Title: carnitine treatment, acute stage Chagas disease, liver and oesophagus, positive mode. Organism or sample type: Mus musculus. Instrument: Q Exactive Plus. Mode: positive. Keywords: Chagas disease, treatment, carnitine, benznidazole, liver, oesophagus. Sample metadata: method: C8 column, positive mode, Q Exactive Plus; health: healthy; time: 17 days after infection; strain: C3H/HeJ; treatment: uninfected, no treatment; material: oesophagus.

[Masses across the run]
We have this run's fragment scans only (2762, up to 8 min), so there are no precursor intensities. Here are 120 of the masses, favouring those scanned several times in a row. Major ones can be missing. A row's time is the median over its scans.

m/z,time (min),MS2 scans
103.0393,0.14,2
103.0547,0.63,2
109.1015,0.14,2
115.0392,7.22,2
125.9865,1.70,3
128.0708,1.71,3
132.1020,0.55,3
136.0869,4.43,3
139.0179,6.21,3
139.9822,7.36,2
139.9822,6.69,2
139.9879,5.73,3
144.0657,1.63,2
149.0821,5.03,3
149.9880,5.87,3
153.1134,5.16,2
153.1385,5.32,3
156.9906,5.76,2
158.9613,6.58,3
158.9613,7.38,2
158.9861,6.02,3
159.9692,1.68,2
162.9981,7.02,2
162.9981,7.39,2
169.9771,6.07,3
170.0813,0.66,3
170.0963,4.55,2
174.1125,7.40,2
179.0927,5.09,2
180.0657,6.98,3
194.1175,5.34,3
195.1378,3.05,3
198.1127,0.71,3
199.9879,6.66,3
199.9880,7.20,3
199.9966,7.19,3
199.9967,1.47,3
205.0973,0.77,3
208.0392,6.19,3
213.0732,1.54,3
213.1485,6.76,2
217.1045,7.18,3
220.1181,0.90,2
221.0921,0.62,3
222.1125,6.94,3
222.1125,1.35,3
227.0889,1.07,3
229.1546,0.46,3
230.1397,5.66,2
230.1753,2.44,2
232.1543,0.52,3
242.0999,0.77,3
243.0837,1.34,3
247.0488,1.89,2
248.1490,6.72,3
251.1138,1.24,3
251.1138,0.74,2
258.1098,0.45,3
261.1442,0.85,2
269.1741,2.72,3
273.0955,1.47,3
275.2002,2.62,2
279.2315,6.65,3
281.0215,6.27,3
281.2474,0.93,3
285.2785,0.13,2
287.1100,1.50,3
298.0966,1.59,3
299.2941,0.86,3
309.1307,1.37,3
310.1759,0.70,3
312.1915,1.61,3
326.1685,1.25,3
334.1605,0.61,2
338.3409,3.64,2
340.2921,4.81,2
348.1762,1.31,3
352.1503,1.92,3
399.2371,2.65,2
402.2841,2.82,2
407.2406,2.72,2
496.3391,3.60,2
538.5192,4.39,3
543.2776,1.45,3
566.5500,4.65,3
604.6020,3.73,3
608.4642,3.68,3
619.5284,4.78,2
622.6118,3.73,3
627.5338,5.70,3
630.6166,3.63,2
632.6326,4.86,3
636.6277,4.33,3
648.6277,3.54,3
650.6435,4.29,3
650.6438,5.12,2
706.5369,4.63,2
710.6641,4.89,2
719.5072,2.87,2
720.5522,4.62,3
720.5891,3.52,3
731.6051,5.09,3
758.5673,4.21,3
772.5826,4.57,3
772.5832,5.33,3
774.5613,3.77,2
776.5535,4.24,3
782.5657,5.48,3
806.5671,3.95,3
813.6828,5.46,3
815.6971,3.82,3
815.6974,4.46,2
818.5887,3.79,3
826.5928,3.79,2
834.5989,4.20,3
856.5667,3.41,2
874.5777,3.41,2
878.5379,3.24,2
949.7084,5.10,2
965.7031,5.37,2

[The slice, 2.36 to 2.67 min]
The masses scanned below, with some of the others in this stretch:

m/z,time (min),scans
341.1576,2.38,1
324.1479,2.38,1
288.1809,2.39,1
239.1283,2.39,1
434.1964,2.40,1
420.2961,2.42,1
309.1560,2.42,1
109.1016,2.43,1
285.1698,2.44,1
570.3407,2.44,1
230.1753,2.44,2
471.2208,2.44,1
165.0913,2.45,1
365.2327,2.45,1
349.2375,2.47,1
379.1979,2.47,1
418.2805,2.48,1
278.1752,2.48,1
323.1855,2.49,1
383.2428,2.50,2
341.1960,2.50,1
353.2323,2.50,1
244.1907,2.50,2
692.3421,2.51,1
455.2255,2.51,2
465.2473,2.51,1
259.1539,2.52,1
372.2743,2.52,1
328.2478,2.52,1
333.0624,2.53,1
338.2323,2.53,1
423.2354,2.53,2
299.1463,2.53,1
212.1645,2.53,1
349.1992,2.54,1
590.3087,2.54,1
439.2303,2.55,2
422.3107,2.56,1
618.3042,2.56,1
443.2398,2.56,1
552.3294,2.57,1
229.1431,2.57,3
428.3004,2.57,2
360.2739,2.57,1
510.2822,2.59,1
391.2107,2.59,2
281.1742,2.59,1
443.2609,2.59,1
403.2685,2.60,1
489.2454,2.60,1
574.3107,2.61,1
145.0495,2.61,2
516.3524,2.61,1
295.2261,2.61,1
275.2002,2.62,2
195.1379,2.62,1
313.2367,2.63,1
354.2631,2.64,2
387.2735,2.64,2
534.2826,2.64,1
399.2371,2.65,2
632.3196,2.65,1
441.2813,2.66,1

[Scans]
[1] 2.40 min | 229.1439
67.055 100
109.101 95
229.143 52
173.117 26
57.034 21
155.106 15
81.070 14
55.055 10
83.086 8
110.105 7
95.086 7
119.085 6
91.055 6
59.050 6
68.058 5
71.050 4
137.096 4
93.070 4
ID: Ion C12H21O4+, likely [M+H]+ of C12H20O4; structure open.
Peak assignments:
  55.055 = C4H7+ (loss of C8H14O4)
  57.034 = C3H5O+ (loss of C9H16O3)
  59.050 = C3H7O+ (loss of C9H14O3)
  67.055 = C5H7+ (loss of C7H14O4)
  71.050 = C4H7O+ (loss of C8H14O3)
  81.070 = C6H9+ (loss of C6H12O4)
  83.086 = C6H11+ (loss of C6H10O4)
  91.055 = C7H7+
  95.086 = C7H11+ (loss of C5H10O4)
  109.101 = C8H13+ (loss of C4H8O4)
  119.085 = C9H11+
  155.106 = C9H15O2+ (loss of C3H6O2)
  173.117 = C9H17O3+ (loss of C3H4O)
  229.143 = C12H21O4+ (precursor)

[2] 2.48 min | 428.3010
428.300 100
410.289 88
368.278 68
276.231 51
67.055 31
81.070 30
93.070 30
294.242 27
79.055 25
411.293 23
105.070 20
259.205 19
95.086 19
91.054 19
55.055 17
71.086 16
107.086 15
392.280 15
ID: The ion is C23H42NO6+.
Peak assignments:
  55.055 = C4H7+
  67.055 = C5H7+
  71.086 = C5H11+
  79.055 = C6H7+
  81.070 = C6H9+
  91.054 = C7H7+
  93.070 = C7H9+
  95.086 = C7H11+
  105.070 = C8H9+
  107.086 = C8H11+
  392.280 = C23H38NO4+ (loss of 2 H2O)
  410.289 = C23H40NO5+ (loss of H2O)
  428.300 = C23H42NO6+ (precursor)

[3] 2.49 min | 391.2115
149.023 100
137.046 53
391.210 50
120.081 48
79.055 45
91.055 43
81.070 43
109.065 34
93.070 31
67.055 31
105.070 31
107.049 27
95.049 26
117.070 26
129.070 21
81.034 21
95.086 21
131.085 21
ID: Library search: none. Formula: undetermined. Small ions: 131.085 C10H11+, 129.070 C10H9+, 120.081 C8H10N+, 117.070 C9H9+, 109.065 C7H9O+, 107.049 C7H7O+, 105.070 C8H9+, 95.086 C7H11+, 95.049 C6H7O+, 93.070 C7H9+, 91.055 C7H7+, 81.070 C6H9+, 81.034 C5H5O+, 79.055 C6H7+, 67.055 C5H7+. Possible markers: 120.081 (phenylalanine immonium), 91.055 (benzyl or tropylium).

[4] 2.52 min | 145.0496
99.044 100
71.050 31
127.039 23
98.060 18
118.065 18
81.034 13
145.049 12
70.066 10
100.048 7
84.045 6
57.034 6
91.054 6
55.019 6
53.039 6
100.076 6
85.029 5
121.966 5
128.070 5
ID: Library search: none. Formula: undetermined. Losses from the precursor: H2O to 127.039, CH2O2 to 99.044, CH2O2 + H2O to 81.034, C2H2O3 to 71.050. Small ions: 127.039 C6H7O3+, 99.044 C5H7O2+, 91.054 C7H7+, 85.029 C4H5O2+, 84.045 C4H6NO+, 81.034 C5H5O+, 71.050 C4H7O+, 57.034 C3H5O+, 55.019 C3H3O+, 53.039 C4H5+.

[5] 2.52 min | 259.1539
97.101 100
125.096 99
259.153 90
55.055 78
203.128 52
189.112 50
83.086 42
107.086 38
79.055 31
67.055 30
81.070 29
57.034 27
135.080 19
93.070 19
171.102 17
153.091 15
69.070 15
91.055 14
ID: Ion C13H23O5+, likely [M+H]+ of C13H22O5; structure open.
Peak assignments:
  55.055 = C4H7+
  57.034 = C3H5O+
  67.055 = C5H7+ (loss of C8H16O5)
  69.070 = C5H9+ (loss of C8H14O5)
  79.055 = C6H7+ (loss of C7H16O5)
  81.070 = C6H9+ (loss of C7H14O5)
  83.086 = C6H11+ (loss of C7H12O5)
  91.055 = C7H7+
  93.070 = C7H9+ (loss of C6H14O5)
  97.101 = C7H13+ (loss of C6H10O5)
  107.086 = C8H11+ (loss of C5H12O5)
  125.096 = C8H13O+ (loss of C5H10O4)
  135.080 = C9H11O+
  153.091 = C9H13O2+ (loss of C4H10O3)
  171.102 = C9H15O3+ (loss of C4H8O2)
  189.112 = C9H17O4+ (loss of C4H6O)
  203.128 = C10H19O4+ (loss of C3H4O)
  259.153 = C13H23O5+ (precursor)
Candidates for C13H22O5 [M+H]+, with the chance of each:
  COC(=O)CCCCCCCC(=O)OCC1CO1 (in silico), p=5%
  9-[(3-methyloxiran-2-yl)methoxy]-9-oxononanoic acid, CC1OC1COC(=O)CCCCCCCC(=O)O, p=4%
  10-(oxiran-2-ylmethoxy)-10-oxodecanoic acid, O=C(O)CCCCCCCCC(=O)OCC1CO1, p=3%
  something else, p=88%

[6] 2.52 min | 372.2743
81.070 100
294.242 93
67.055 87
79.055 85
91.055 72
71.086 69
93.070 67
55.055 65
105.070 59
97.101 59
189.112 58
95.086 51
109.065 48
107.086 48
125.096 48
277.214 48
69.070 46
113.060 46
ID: Ion C20H38NO5+, likely [M+NH4]+ of C20H34O5; structure open.
Peak assignments:
  55.055 = C4H7+
  67.055 = C5H7+
  69.070 = C5H9+
  71.086 = C5H11+
  79.055 = C6H7+
  81.070 = C6H9+
  91.055 = C7H7+
  93.070 = C7H9+
  95.086 = C7H11+
  97.101 = C7H13+
  105.070 = C8H9+
  107.086 = C8H11+
  109.065 = C7H9O+
  113.060 = C6H9O2+
  125.096 = C8H13O+
  189.112 = C9H17O4+ (loss of C11H21NO)

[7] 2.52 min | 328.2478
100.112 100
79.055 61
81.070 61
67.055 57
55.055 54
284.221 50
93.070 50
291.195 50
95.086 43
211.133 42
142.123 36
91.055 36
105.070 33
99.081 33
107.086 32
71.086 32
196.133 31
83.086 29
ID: The ion is C18H34NO4+.
Peak assignments:
  55.055 = C4H7+
  67.055 = C5H7+
  71.086 = C5H11+
  79.055 = C6H7+
  81.070 = C6H9+
  83.086 = C6H11+
  91.055 = C7H7+
  93.070 = C7H9+
  95.086 = C7H11+
  99.081 = C6H11O+
  105.070 = C8H9+
  107.086 = C8H11+
  196.133 = C11H18NO2+ (loss of C7H16O2)
  211.133 = C12H19O3+ (loss of C6H15NO)

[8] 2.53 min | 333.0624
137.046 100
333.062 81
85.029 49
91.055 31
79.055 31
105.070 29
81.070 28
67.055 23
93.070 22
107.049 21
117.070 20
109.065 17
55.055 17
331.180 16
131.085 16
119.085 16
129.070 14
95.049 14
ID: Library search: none. Formula candidates: C12H12F3N4O2S+, score 0.11. Small ions: 131.085 C10H11+, 129.070 C10H9+, 119.085 C9H11+, 117.070 C9H9+, 109.065 C7H9O+, 107.049 C7H7O+, 105.070 C8H9+, 95.049 C6H7O+, 93.070 C7H9+, 91.055 C7H7+, 85.029 C4H5O2+, 81.070 C6H9+, 79.055 C6H7+, 67.055 C5H7+, 55.055 C4H7+. Possible markers: 91.055 (benzyl or tropylium).

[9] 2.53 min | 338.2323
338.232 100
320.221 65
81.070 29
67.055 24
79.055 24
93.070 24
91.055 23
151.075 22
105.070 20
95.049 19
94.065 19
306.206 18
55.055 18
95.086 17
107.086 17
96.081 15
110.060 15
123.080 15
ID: Ion C19H32NO4+, likely [M+H]+ of C19H31NO4; structure open.
Peak assignments:
  55.055 = C4H7+
  67.055 = C5H7+
  79.055 = C6H7+
  81.070 = C6H9+
  91.055 = C7H7+
  93.070 = C7H9+
  94.065 = C6H8N+
  95.049 = C6H7O+
  95.086 = C7H11+
  96.081 = C6H10N+
  105.070 = C8H9+
  107.086 = C8H11+
  110.060 = C6H8NO+
  123.080 = C8H11O+
  151.075 = C9H11O2+ (loss of C10H21NO2)
  306.206 = C18H28NO3+ (loss of CH4O)
  338.232 = C19H32NO4+ (precursor)
Candidates for C19H31NO4 [M+H]+, with the chance of each:
  COC12CC3(CCC4C5C(CCN4C)CC(O)C(O1)C53)CCC2O, p=7%
  COC1CC2C(CCN3CC4CC5OCOC5CC4CC23)CC1O, p=6%
  COC1CC2CCN3CC4CC5OCOC5CC4CC3C2CC1O, p=5%
  COC1C(O)CCC2CC3C4CC5OCOC5CC4CCN3CC21, p=5%
  something else, p=77%

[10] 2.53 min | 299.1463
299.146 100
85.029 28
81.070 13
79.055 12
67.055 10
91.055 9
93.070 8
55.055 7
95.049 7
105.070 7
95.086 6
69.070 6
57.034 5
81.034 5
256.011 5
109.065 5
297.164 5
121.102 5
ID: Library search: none. Formula: undetermined. Small ions: 109.065 C7H9O+, 105.070 C8H9+, 95.086 C7H11+, 95.049 C6H7O+, 93.070 C7H9+, 91.055 C7H7+, 85.029 C4H5O2+, 81.070 C6H9+, 81.034 C5H5O+, 79.055 C6H7+, 69.070 C5H9+, 67.055 C5H7+, 57.034 C3H5O+, 55.055 C4H7+. Possible markers: 91.055 (benzyl or tropylium).

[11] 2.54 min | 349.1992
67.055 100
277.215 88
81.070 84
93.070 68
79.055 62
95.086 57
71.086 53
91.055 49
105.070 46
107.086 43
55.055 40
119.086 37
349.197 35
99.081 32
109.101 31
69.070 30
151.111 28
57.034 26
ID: The ion is C20H29O5+. Another ion of the same compound would help confirm this.
Peak assignments:
  55.055 = C4H7+
  57.034 = C3H5O+
  67.055 = C5H7+
  69.070 = C5H9+
  71.086 = C5H11+
  79.055 = C6H7+
  81.070 = C6H9+
  91.055 = C7H7+
  93.070 = C7H9+
  95.086 = C7H11+
  99.081 = C6H11O+
  105.070 = C8H9+
  107.086 = C8H11+
  109.101 = C8H13+
  119.086 = C9H11+
  151.111 = C10H15O+ (loss of C10H14O4)

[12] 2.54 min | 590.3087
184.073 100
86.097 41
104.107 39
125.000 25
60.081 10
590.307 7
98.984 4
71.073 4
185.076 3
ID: Tentative composition C28H49NO10P+.
Peak assignments:
  60.081 = C3H10N+
  86.097 = C5H12N+
  98.984 = H4O4P+
  104.107 = C5H14NO+
  125.000 = C2H6O4P+
  184.073 = C5H15NO4P+
  590.307 = C28H49NO10P+ (precursor)

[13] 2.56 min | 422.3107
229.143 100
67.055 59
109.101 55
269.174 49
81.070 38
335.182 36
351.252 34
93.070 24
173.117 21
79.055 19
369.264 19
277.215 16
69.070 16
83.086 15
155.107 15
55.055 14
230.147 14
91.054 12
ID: Probably MG 18:1;O3, C21H40O7, as [M+NH4]+.
Peak assignments:
  55.055 = C4H7+
  67.055 = C5H7+
  69.070 = C5H9+
  79.055 = C6H7+
  81.070 = C6H9+
  83.086 = C6H11+
  91.054 = C7H7+
  93.070 = C7H9+
  109.101 = C8H13+
  155.107 = C9H15O2+
  173.117 = C9H17O3+
  229.143 = C12H21O4+
  369.264 = C21H37O5+ (loss of 2 H2O + NH3)

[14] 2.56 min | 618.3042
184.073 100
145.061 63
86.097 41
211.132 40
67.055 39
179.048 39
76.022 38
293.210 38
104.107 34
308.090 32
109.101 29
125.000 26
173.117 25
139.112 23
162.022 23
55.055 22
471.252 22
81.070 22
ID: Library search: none. Formula candidates: C28H48N3O10S+, score 0.12. Small ions: 145.061 C5H9N2O3+, 109.101 C8H13+, 104.107 C5H14NO+, 86.097 C5H12N+, 81.070 C6H9+, 67.055 C5H7+, 55.055 C4H7+. Possible markers: 104.107 (choline).

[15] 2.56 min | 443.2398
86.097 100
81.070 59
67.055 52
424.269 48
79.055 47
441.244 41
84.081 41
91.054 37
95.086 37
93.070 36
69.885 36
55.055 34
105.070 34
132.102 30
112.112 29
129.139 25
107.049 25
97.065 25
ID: Appears at about the same time as scan 13, and the two masses fit one molecule, C21H40O7, as [M+NH4]+ there and [M+K]+ here. Without that clue: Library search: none. Formula: undetermined. Small ions: 129.139 C7H17N2+, 112.112 C7H14N+, 107.049 C7H7O+, 105.070 C8H9+, 97.065 C6H9O+, 95.086 C7H11+, 93.070 C7H9+, 91.054 C7H7+, 86.097 C5H12N+, 84.081 C5H10N+, 81.070 C6H9+, 79.055 C6H7+, 67.055 C5H7+, 55.055 C4H7+. Possible markers: 91.054 (benzyl or tropylium), 86.097 (leucine or isoleucine immonium), 84.081 (lysine or pipecolate immonium).

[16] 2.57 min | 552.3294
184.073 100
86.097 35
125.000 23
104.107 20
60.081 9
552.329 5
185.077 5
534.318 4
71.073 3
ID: A weak lead: LPC 18:2;O2, C26H50NO9P, [M+H]+.
Peak assignments:
  60.081 = C3H10N+
  86.097 = C5H12N+
  104.107 = C5H14NO+
  125.000 = C2H6O4P+
  184.073 = C5H15NO4P+
  534.318 = C26H49NO8P+ (loss of H2O)
  552.329 = C26H51NO9P+ (precursor)

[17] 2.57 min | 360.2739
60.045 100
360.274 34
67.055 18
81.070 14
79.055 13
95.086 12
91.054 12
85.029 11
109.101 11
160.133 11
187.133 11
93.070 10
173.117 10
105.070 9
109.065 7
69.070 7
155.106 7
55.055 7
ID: Ion C19H38NO5+, likely [M+H]+ of C19H37NO5; structure open.
Peak assignments:
  55.055 = C4H7+
  60.045 = C2H6NO+
  67.055 = C5H7+
  69.070 = C5H9+
  79.055 = C6H7+
  81.070 = C6H9+
  85.029 = C4H5O2+
  91.054 = C7H7+
  93.070 = C7H9+
  95.086 = C7H11+
  105.070 = C8H9+
  109.065 = C7H9O+
  109.101 = C8H13+
  155.106 = C9H15O2+
  160.133 = C8H18NO2+
  173.117 = C9H17O3+ (loss of C10H21NO2)
  187.133 = C10H19O3+ (loss of C9H19NO2)
  360.274 = C19H38NO5+ (precursor)

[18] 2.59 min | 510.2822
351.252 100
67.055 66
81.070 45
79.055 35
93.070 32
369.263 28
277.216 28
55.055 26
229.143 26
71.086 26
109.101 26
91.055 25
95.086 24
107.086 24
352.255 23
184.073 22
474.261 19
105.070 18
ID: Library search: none. Formula candidates: C28H41NNaO6+, score 0.17. Small ions: 109.101 C8H13+, 107.086 C8H11+, 105.070 C8H9+, 95.086 C7H11+, 93.070 C7H9+, 91.055 C7H7+, 81.070 C6H9+, 79.055 C6H7+, 71.086 C5H11+, 67.055 C5H7+, 55.055 C4H7+. Possible markers: 91.055 (benzyl or tropylium).

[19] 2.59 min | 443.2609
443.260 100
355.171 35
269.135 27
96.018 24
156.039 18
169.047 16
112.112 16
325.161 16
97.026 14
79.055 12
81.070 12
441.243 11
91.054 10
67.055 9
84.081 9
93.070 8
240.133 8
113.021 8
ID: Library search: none. Formula: undetermined. Small ions: 112.112 C7H14N+, 93.070 C7H9+, 91.054 C7H7+, 84.081 C5H10N+, 81.070 C6H9+, 79.055 C6H7+, 67.055 C5H7+. Possible markers: 91.054 (benzyl or tropylium), 84.081 (lysine or pipecolate immonium).

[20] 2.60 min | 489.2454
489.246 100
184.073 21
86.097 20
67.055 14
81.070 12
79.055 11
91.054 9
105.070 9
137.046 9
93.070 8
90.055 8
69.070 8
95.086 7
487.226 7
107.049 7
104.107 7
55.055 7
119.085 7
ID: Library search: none. Formula: undetermined. Small ions: 137.046 C5H5N4O+, 119.085 C9H11+, 107.049 C7H7O+, 105.070 C8H9+, 104.107 C5H14NO+, 95.086 C7H11+, 93.070 C7H9+, 91.054 C7H7+, 90.055 C3H8NO2+, 86.097 C5H12N+, 81.070 C6H9+, 79.055 C6H7+, 69.070 C5H9+, 67.055 C5H7+, 55.055 C4H7+. Possible markers: 104.107 (choline), 91.054 (benzyl or tropylium).

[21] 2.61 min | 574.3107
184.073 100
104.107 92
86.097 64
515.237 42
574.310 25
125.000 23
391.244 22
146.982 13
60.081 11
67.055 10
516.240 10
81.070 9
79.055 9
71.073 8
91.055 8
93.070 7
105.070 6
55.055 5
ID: Appears at about the same time as scan 16, and together they fit one molecule, C26H50NO9P, as [M+H]+ there and [M+Na]+ here. That would make the ion C26H50NNaO9P+.
Peak assignments:
  55.055 = C4H7+
  60.081 = C3H10N+
  67.055 = C5H7+
  79.055 = C6H7+
  81.070 = C6H9+
  86.097 = C5H12N+
  91.055 = C7H7+
  93.070 = C7H9+
  104.107 = C5H14NO+
  105.070 = C8H9+
  146.982 = C2H5NaO4P+
  515.237 = C23H41NaO9P+ (loss of C3H9N)
  574.310 = C26H50NNaO9P+ (precursor)

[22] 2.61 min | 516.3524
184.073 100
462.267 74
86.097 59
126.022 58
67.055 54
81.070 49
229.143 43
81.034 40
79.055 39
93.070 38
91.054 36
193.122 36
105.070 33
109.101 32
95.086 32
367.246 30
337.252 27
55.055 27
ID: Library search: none. Formula: undetermined. Small ions: 109.101 C8H13+, 105.070 C8H9+, 95.086 C7H11+, 93.070 C7H9+, 91.054 C7H7+, 86.097 C5H12N+, 81.070 C6H9+, 81.034 C5H5O+, 79.055 C6H7+, 67.055 C5H7+, 55.055 C4H7+. Possible markers: 91.054 (benzyl or tropylium).

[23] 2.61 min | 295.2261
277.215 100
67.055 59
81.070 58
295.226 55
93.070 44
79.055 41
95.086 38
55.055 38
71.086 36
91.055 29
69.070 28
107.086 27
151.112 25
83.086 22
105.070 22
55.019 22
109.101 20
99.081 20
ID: The ion is C18H31O3+.
Peak assignments:
  55.019 = C3H3O+
  55.055 = C4H7+
  67.055 = C5H7+
  69.070 = C5H9+
  71.086 = C5H11+
  79.055 = C6H7+
  81.070 = C6H9+
  83.086 = C6H11+
  91.055 = C7H7+
  93.070 = C7H9+
  95.086 = C7H11+
  99.081 = C6H11O+ (loss of C12H20O2)
  105.070 = C8H9+ (loss of C10H22O3)
  107.086 = C8H11+ (loss of C10H20O3)
  109.101 = C8H13+ (loss of C10H18O3)
  151.112 = C10H15O+ (loss of C8H16O2)
  295.226 = C18H31O3+ (precursor)

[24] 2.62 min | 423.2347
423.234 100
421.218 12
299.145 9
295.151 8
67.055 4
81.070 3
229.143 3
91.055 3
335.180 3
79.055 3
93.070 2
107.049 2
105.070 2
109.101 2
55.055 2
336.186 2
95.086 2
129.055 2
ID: The ion is C21H36NaO7+. Another ion of the same compound would help confirm this.

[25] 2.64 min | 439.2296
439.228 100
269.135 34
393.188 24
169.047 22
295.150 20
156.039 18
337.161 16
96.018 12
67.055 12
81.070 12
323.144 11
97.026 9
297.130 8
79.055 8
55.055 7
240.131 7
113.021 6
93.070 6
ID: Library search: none. Formula: undetermined. Small ions: 93.070 C7H9+, 81.070 C6H9+, 79.055 C6H7+, 67.055 C5H7+, 55.055 C4H7+.

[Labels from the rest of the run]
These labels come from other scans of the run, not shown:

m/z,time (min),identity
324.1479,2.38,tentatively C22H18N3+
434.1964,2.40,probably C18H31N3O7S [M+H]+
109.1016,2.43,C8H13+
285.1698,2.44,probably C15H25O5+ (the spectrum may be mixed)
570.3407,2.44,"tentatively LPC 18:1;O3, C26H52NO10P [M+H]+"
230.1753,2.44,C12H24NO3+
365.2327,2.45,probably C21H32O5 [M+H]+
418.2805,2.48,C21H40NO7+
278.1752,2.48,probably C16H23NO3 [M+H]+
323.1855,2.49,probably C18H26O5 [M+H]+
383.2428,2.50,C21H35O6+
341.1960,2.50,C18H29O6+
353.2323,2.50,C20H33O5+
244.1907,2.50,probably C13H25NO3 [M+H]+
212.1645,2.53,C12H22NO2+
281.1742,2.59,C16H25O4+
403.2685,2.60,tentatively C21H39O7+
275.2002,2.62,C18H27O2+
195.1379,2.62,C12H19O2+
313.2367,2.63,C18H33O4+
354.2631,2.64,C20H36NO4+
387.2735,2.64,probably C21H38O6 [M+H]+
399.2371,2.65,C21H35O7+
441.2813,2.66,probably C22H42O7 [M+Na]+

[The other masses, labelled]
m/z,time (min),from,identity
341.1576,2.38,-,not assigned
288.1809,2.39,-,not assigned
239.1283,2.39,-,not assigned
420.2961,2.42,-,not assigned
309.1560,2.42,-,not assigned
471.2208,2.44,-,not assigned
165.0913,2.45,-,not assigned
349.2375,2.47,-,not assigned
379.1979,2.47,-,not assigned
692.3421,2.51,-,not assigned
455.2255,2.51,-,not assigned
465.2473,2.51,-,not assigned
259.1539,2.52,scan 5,probably C13H22O5 [M+H]+
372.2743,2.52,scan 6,probably C20H34O5 [M+NH4]+
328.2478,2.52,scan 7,C18H34NO4+
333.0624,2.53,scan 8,not assigned
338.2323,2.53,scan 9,probably C19H31NO4 [M+H]+
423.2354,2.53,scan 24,probably C21H36NaO7+
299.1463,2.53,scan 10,not assigned
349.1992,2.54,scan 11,probably C20H29O5+
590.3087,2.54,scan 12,tentatively C28H49NO10P+
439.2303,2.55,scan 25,not assigned
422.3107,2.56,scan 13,"likely MG 18:1;O3, C21H40O7 [M+NH4]+"
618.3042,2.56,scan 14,not assigned
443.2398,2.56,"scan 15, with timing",probably [M+K]+ of the molecule that gives 422.3107 (likely MG 18:1;O3)
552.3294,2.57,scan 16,"tentatively LPC 18:2;O2, C26H50NO9P [M+H]+"
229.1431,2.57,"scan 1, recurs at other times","probably C12H20O4 [M+H]+ (perhaps background, or a peak's tail)"
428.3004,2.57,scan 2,C23H42NO6+
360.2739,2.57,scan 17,probably C19H37NO5 [M+H]+
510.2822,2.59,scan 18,not assigned
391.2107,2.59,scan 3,not assigned
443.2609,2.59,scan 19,not assigned
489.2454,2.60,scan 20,not assigned
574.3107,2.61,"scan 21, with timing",probably [M+Na]+ of the molecule that gives 552.3294 (tentatively LPC 18:2;O2)
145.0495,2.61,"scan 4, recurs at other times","not assigned (perhaps background, or a peak's tail)"
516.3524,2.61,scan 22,not assigned
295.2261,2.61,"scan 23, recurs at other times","C18H31O3+ (perhaps background, or a peak's tail)"
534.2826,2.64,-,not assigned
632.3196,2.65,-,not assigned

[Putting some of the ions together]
- At 2.56 min, 2 masses probably come from one molecule, likely MG 18:1;O3 (C21H40O7): 422.3107 [M+NH4]+ and 443.2398 [M+K]+.
- At 2.57 min, 2 masses probably come from one molecule, tentatively LPC 18:2;O2 (C26H50NO9P): 552.3294 [M+H]+ and 574.3107 [M+Na]+.